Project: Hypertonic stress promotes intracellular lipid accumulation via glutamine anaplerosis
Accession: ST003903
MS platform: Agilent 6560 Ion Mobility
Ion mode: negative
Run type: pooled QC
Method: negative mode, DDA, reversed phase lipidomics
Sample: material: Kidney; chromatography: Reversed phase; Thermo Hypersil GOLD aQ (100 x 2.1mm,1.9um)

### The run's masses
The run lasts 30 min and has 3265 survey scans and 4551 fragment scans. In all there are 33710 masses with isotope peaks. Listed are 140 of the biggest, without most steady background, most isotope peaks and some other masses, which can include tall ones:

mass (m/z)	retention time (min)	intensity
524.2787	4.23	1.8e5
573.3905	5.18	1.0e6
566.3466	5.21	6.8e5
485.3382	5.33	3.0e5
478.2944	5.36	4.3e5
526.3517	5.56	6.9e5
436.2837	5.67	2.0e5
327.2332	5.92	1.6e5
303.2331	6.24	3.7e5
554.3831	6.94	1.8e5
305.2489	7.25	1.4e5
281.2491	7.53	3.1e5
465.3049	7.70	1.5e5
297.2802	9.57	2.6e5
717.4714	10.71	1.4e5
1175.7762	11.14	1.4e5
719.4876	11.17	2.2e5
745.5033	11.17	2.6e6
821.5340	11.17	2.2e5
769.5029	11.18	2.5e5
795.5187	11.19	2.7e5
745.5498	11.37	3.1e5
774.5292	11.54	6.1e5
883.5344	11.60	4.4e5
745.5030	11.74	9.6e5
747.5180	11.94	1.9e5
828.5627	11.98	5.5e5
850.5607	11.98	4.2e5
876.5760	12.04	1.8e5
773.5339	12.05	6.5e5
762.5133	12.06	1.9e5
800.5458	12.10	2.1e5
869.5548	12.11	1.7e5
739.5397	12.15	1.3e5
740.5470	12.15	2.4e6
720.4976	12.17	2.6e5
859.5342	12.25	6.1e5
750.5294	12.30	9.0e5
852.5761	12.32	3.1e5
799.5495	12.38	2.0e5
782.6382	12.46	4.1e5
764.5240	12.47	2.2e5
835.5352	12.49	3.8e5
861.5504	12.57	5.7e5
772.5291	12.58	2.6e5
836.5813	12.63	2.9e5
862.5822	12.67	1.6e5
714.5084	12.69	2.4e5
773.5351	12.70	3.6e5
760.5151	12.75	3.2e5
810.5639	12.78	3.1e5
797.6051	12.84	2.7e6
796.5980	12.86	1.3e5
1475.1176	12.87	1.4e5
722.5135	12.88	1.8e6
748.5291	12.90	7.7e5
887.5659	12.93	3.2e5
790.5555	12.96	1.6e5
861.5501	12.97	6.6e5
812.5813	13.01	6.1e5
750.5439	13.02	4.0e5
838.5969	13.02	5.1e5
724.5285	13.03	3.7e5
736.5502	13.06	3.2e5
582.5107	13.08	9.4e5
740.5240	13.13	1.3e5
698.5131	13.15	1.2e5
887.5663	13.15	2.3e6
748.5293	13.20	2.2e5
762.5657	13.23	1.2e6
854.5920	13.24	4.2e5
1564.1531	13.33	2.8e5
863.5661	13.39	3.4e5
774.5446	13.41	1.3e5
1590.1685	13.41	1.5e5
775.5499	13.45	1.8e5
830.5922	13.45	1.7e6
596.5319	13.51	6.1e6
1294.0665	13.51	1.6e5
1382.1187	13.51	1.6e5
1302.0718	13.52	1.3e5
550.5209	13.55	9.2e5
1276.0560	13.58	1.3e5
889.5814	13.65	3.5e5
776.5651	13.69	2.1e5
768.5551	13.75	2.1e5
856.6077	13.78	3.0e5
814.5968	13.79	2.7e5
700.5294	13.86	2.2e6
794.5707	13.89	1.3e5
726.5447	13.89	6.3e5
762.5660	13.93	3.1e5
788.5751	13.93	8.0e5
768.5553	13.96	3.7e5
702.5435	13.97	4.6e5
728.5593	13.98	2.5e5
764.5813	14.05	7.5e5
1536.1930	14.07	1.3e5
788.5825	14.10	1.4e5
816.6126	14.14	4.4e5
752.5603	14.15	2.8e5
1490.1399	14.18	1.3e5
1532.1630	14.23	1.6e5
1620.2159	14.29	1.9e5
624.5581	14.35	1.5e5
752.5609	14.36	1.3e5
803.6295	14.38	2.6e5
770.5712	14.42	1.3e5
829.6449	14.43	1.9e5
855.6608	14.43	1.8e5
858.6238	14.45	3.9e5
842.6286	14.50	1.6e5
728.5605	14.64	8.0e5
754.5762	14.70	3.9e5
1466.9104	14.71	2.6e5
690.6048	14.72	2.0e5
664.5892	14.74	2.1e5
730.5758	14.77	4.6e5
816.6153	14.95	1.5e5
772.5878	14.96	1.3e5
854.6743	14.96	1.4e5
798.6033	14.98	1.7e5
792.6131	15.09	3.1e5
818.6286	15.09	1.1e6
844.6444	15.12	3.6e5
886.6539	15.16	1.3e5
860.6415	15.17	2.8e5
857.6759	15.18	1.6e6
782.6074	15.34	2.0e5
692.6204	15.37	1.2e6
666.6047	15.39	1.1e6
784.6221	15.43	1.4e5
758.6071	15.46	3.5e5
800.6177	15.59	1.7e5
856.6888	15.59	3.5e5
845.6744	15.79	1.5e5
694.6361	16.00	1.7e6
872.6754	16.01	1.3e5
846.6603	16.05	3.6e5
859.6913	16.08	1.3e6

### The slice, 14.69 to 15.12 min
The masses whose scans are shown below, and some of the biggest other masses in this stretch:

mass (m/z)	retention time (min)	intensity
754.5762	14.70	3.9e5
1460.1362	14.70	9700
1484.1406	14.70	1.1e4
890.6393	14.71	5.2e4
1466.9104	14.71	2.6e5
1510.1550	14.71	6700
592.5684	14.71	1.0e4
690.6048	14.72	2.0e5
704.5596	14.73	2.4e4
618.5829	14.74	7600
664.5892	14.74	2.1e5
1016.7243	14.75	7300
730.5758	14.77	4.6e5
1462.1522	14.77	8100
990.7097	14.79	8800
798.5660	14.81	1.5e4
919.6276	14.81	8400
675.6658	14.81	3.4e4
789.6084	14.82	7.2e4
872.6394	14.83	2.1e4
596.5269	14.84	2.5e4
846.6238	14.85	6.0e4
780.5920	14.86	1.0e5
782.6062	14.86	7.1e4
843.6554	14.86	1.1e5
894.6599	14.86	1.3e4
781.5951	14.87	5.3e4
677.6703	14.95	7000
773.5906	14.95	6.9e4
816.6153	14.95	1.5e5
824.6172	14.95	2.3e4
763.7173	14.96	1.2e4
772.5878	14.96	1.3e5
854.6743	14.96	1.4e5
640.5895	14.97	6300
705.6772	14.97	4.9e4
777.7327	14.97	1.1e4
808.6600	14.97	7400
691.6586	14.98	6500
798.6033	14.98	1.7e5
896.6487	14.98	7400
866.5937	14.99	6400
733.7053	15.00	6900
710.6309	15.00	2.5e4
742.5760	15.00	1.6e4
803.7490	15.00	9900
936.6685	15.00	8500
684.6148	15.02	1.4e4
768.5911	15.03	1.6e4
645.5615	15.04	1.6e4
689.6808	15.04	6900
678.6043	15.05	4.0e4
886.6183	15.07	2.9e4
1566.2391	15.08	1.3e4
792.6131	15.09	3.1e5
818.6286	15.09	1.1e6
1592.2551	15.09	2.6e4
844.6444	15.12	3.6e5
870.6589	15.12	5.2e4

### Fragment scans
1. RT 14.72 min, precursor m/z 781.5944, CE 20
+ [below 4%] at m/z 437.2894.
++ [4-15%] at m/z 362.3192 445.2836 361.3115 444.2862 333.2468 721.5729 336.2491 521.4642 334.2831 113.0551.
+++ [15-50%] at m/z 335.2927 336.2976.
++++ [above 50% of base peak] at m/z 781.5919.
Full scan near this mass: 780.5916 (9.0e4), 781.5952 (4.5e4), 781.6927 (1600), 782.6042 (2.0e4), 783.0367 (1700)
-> Composition C45H83NO7P-; not identified further. The selected precursor is its M+1 isotope peak.

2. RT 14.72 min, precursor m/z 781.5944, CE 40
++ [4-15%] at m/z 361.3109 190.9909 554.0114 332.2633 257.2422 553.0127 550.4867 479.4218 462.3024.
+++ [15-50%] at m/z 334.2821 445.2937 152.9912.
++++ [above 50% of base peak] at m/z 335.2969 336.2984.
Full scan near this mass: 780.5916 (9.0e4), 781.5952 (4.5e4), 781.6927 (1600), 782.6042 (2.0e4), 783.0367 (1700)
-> Composition C45H83NO7P-; not identified further. The selected precursor is its M+1 isotope peak.

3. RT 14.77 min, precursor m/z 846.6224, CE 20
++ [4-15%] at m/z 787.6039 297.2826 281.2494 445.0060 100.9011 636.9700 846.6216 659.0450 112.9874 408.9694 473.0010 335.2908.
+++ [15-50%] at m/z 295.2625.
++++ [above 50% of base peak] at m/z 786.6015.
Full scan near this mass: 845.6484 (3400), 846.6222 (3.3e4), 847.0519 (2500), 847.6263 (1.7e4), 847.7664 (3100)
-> Likely the lipid PE 39:1 (C44H86NO8P, [M+CH3COO]-).
Annotated peaks:
846.6216 = C46H89NO10P- precursor
786.6015 = C44H85NO8P- (C2H4O2 lost)
295.2625 = C19H35O2-
112.9874 = C4HO4-

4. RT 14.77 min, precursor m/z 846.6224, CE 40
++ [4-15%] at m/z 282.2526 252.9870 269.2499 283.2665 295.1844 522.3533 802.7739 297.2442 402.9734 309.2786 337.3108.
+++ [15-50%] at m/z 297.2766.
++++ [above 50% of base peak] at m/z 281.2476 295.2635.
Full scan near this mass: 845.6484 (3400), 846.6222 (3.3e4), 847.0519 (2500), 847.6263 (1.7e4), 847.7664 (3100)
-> A weak lead: PE 39:1, C44H86NO8P, [M+CH3COO]-. This scan alone may not settle the call.
Annotated peaks:
522.3533 = C26H53NO7P-
337.3108 = C22H41O2-
309.2786 = C20H37O2-
295.2635 = C19H35O2-
281.2476 = C18H33O2-

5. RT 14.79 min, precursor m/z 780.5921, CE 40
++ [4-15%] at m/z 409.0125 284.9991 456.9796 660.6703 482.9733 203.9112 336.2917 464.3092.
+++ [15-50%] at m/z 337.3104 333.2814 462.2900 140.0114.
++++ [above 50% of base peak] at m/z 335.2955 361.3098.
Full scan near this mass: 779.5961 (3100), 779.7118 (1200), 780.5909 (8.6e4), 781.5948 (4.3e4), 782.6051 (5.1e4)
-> C45H83NO7P-; most likely C45H84NO7P as [M-H]-. No structure assigned. Likely class: Glycerophospholipids.
Annotated peaks:
462.2900 = C27H43O4P-•
361.3098 = C24H41O2-
337.3104 = C22H41O2-
335.2955 = C22H39O2-
140.0114 = C2H7NO4P-

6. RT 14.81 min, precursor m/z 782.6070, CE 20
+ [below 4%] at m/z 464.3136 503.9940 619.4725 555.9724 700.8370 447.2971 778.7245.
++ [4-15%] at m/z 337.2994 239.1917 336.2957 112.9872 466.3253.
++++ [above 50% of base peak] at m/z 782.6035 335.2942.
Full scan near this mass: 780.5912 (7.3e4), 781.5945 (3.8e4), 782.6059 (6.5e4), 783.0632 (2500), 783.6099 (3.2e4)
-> Likely the lipid PE O-40:3 (C45H86NO7P, [M-H]-).
Annotated peaks:
782.6035 = C45H85NO7P- precursor
464.3136 = C23H47NO6P-
335.2942 = C22H39O2-
112.9872 = C4HO4-

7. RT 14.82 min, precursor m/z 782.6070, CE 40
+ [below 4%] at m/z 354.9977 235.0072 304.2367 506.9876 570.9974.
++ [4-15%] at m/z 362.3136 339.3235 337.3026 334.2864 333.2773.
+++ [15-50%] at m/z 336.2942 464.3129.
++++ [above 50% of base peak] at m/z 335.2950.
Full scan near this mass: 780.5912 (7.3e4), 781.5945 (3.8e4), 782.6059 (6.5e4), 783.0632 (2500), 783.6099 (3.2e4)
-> A weak lead: PE O-40:3, C45H86NO7P, [M-H]-.
Annotated peaks:
464.3129 = C23H47NO6P-
335.2950 = C22H39O2-

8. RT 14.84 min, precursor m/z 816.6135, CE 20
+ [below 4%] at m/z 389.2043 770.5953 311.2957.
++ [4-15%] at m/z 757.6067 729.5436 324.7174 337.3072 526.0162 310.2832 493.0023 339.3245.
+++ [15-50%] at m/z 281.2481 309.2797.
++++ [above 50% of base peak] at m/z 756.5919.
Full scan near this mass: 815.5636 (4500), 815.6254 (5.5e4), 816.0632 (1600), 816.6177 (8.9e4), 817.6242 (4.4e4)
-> Tentative composition C45H87NO9P-.

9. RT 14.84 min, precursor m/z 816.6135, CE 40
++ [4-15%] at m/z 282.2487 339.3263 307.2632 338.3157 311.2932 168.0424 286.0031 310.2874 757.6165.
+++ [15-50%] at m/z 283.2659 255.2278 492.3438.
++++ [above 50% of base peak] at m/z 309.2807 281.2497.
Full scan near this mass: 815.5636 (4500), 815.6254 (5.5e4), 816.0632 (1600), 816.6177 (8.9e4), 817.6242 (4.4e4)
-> Tentative composition C45H87NO9P-. This scan alone may not settle the call.

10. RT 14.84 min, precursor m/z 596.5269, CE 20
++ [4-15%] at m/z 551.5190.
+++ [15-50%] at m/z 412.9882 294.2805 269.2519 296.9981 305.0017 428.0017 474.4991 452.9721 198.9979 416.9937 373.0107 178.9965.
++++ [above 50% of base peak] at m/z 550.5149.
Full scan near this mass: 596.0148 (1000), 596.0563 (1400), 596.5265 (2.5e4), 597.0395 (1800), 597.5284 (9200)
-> Composition C36H70NO5-; not identified further. Some main peaks are unassigned, so the spectrum may be mixed.

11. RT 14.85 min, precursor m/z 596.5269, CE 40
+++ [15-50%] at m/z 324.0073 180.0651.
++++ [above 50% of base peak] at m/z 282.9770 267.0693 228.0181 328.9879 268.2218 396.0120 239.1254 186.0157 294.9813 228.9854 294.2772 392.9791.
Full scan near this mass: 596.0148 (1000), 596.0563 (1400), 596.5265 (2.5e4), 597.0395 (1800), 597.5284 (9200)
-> Tentative composition C36H70NO5-. Some main peaks are unassigned, so the spectrum may be mixed.

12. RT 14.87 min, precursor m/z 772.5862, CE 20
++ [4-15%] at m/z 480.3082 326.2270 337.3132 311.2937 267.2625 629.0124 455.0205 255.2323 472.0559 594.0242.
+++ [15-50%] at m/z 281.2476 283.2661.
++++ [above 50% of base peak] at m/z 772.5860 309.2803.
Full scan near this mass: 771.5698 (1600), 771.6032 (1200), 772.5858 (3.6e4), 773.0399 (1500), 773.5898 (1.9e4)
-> Composition C43H83NO8P-; not identified further.

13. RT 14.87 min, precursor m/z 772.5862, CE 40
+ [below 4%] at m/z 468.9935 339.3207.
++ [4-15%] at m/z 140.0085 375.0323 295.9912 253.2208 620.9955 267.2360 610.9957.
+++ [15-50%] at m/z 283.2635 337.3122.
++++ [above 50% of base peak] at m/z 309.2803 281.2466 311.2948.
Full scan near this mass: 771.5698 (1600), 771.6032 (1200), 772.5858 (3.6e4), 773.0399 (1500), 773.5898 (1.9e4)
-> Composition C43H83NO8P-; not identified further.

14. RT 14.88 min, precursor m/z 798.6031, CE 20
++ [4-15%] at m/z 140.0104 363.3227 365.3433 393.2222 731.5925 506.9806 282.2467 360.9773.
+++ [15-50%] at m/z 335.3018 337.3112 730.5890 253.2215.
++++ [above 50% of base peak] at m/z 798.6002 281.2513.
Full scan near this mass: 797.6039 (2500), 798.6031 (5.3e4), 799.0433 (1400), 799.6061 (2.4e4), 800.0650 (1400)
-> Composition C45H85NO8P-; not identified further.

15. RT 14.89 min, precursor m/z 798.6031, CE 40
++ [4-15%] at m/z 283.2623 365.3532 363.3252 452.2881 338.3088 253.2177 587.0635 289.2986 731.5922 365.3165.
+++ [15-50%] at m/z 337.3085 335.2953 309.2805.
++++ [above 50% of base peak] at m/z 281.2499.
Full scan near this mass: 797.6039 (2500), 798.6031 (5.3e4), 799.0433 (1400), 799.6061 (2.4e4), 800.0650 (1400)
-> Tentative composition C45H85NO8P-. Another ion of the same compound would help confirm this.

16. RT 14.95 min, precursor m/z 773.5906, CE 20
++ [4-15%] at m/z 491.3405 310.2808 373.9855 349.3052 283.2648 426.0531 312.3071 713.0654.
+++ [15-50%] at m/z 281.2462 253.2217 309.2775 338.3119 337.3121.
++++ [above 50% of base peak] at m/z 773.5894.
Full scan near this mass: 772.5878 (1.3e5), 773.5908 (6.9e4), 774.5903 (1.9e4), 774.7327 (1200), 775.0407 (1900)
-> Composition C43H83NO8P-; not identified further. The selected precursor is its M+1 isotope peak.

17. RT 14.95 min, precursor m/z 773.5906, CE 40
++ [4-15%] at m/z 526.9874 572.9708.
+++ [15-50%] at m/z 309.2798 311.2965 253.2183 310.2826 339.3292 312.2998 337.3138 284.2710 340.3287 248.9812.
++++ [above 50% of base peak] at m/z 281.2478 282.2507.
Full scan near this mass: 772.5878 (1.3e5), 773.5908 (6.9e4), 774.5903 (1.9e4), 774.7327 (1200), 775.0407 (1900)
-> Composition C43H83NO8P-; not identified further. The selected precursor is its M+1 isotope peak.

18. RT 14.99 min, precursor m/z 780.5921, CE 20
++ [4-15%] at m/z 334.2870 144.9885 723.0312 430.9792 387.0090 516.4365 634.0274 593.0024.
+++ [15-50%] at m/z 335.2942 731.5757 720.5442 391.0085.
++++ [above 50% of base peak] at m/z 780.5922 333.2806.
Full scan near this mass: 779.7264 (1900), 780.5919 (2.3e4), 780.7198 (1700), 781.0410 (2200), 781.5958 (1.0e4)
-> Tentative composition C45H83NO7P-.

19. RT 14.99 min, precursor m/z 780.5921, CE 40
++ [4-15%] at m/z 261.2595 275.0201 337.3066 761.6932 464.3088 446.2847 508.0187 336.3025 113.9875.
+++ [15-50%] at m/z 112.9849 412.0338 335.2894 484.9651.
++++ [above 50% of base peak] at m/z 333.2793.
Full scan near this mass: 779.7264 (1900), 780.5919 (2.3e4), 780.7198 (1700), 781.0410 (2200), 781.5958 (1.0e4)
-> Tentative composition C45H83NO7P-. This scan alone may not settle the call.

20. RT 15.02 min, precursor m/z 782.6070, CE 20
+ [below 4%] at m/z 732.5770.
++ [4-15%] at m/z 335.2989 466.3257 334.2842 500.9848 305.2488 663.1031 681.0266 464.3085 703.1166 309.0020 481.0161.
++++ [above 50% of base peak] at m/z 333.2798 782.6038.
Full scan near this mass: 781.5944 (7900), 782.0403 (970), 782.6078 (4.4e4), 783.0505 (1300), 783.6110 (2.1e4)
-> Likely the lipid PE O-40:3 (C45H86NO7P, [M-H]-).
Annotated peaks:
782.6038 = C45H85NO7P- precursor
333.2798 = C22H37O2-
305.2488 = C20H33O2-

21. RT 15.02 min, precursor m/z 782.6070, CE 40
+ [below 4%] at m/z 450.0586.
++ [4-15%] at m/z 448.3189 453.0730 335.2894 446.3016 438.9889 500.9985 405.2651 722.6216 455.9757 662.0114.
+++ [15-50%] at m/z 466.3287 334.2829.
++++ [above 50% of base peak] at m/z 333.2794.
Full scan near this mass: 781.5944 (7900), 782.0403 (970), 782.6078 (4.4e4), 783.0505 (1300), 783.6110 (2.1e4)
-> Likely the lipid PE O-40:3 (C45H86NO7P, [M-H]-). This scan alone may not settle the call.
Annotated peaks:
466.3287 = C23H49NO6P-
448.3189 = C23H47NO5P-
446.3016 = C23H45NO5P-
333.2794 = C22H37O2-

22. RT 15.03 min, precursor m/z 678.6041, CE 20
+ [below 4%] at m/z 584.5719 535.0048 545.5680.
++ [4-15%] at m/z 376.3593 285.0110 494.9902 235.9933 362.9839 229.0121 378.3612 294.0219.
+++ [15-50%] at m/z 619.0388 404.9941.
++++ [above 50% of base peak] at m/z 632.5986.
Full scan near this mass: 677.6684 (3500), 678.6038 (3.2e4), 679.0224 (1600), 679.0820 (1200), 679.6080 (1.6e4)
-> Formula candidates: C42H80NO5- 0.57.

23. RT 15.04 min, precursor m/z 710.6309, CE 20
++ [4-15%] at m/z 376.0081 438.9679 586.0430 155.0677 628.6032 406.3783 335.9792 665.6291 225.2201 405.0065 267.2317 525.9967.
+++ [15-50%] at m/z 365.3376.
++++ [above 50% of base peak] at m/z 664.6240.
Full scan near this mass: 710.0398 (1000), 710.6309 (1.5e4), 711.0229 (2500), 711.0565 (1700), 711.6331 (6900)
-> Composition C43H84NO6-; not identified further.
Annotated peaks:
664.6240 = C42H82NO4- (CH2O2 lost)
628.6032 = C42H78NO2-
267.2317 = C17H31O2-

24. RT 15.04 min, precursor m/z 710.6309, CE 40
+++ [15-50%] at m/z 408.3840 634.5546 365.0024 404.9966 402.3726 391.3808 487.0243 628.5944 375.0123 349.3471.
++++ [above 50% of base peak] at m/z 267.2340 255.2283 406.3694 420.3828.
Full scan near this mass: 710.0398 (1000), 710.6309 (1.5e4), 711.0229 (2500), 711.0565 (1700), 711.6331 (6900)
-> Composition C43H84NO6-; not identified further. This scan alone may not settle the call.

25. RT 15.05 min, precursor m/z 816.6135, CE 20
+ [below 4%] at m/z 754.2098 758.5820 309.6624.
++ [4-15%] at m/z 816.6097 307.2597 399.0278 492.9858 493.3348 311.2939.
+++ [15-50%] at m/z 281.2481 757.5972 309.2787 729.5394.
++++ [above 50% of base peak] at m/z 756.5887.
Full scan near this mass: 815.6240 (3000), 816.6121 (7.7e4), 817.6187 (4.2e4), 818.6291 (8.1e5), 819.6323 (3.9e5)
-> C45H87NO9P-; most likely C44H86NO7P as [M+HCOO]-. No structure assigned. Likely class: Glycerophospholipids.
Annotated peaks:
816.6097 = C45H87NO9P- precursor
756.5887 = C43H83NO7P- (C2H4O2 lost)
729.5394 = C41H78O8P- (C4H9NO lost)
311.2939 = C20H39O2-
309.2787 = C20H37O2-
281.2481 = C18H33O2-

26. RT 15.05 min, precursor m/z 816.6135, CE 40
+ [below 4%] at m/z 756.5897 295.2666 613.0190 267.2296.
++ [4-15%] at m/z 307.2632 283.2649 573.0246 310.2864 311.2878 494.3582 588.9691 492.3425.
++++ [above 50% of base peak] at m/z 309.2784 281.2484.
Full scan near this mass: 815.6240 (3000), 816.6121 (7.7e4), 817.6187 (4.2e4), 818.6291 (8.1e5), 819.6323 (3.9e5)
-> C45H87NO9P-; most likely C44H86NO7P as [M+HCOO]-. No structure assigned. Likely class: Glycerophospholipids.
Annotated peaks:
309.2784 = C20H37O2-
307.2632 = C20H35O2-
281.2484 = C18H33O2-

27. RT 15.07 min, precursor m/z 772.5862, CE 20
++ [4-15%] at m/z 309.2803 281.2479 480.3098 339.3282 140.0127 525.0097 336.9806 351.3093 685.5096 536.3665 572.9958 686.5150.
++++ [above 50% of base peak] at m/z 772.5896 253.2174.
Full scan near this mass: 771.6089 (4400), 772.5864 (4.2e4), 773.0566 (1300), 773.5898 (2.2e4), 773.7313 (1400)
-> Lipid: PE 38:1 (C43H84NO8P, [M-H]-).
Annotated peaks:
772.5896 = C43H83NO8P- precursor
480.3098 = C23H47NO7P-
281.2479 = C18H33O2-
253.2174 = C16H29O2-

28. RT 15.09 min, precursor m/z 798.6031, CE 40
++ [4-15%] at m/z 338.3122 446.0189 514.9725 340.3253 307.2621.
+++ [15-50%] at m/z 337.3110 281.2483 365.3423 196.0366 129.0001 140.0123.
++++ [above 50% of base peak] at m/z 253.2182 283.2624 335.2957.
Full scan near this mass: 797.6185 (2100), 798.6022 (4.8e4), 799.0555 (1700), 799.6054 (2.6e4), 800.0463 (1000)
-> phosphatidylethanolamine; PE 40:2; C45H86NO8P; [M-H]-.
Annotated peaks:
365.3423 = C24H45O2-
337.3110 = C22H41O2-
335.2957 = C22H39O2-
283.2624 = C18H35O2-
281.2483 = C18H33O2-
196.0366 = C5H11NO5P-
140.0123 = C2H7NO4P-

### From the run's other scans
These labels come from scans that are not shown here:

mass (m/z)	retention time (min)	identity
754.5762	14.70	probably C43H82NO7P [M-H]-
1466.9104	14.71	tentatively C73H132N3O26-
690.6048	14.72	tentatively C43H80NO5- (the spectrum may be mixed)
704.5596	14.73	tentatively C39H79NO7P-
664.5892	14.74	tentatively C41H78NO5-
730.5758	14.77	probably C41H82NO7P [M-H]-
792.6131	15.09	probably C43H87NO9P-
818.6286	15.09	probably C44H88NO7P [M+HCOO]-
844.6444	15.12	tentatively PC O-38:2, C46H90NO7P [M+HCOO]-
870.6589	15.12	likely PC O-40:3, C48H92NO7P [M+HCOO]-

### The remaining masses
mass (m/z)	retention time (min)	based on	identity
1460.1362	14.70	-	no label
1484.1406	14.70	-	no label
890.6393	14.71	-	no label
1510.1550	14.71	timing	probably [2M-H]- of the molecule that gives 754.5762 (C43H82NO7P)
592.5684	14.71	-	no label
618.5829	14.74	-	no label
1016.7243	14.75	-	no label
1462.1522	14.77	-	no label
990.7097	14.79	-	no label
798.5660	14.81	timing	probably [M-H+HCOONa]- of the molecule that gives 730.5758 (C41H82NO7P)
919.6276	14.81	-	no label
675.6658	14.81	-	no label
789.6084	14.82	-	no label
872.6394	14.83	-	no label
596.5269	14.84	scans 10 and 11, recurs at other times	probably C36H70NO5- (the spectrum may be mixed) (perhaps background, or a peak's tail)
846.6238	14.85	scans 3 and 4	likely PE 39:1, C44H86NO8P [M+CH3COO]-
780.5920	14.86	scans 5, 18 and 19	probably C45H84NO7P [M-H]-
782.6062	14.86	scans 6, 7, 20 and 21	likely PE O-40:3, C45H86NO7P [M-H]-
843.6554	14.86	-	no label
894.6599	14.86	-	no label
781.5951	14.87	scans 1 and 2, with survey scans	probably an isotope peak of 780.5920
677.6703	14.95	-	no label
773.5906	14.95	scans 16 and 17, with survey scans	probably an isotope peak of 772.5878
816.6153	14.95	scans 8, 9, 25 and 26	probably C44H86NO7P [M+HCOO]-
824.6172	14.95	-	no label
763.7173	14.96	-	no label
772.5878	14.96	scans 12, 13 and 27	PE 38:1, C43H84NO8P [M-H]-
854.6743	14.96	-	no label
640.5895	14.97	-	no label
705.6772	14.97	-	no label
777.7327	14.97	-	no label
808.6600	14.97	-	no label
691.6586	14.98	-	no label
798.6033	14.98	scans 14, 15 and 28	PE 40:2, C45H86NO8P [M-H]-
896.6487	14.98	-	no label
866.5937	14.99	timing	probably [M-H+HCOONa]- of the molecule that gives 798.6033 (PE 40:2)
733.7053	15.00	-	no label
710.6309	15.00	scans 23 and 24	C43H84NO6-
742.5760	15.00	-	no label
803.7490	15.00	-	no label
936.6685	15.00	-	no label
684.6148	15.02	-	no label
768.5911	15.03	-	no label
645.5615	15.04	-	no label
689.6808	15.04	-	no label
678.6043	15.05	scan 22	no label
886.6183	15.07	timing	probably [M+HCOO+HCOONa]- of the molecule that gives 818.6286 (C44H88NO7P)
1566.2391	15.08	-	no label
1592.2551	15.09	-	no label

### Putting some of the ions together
- At 14.70 min, 2 masses probably come from one molecule, C43H82NO7P: 754.5762 [M-H]- and 1510.1550 [2M-H]-.
- At 14.77 min, 2 masses probably come from one molecule, C41H82NO7P: 730.5758 [M-H]- and 798.5660 [M-H+HCOONa]-.
- At 14.98 min, 2 masses probably come from one molecule, PE 40:2 (C45H86NO8P): 798.6033 [M-H]- and 866.5937 [M-H+HCOONa]-.
- At 15.09 min, 2 masses probably come from one molecule, C44H88NO7P: 818.6286 [M+HCOO]- and 886.6183 [M+HCOO+HCOONa]-.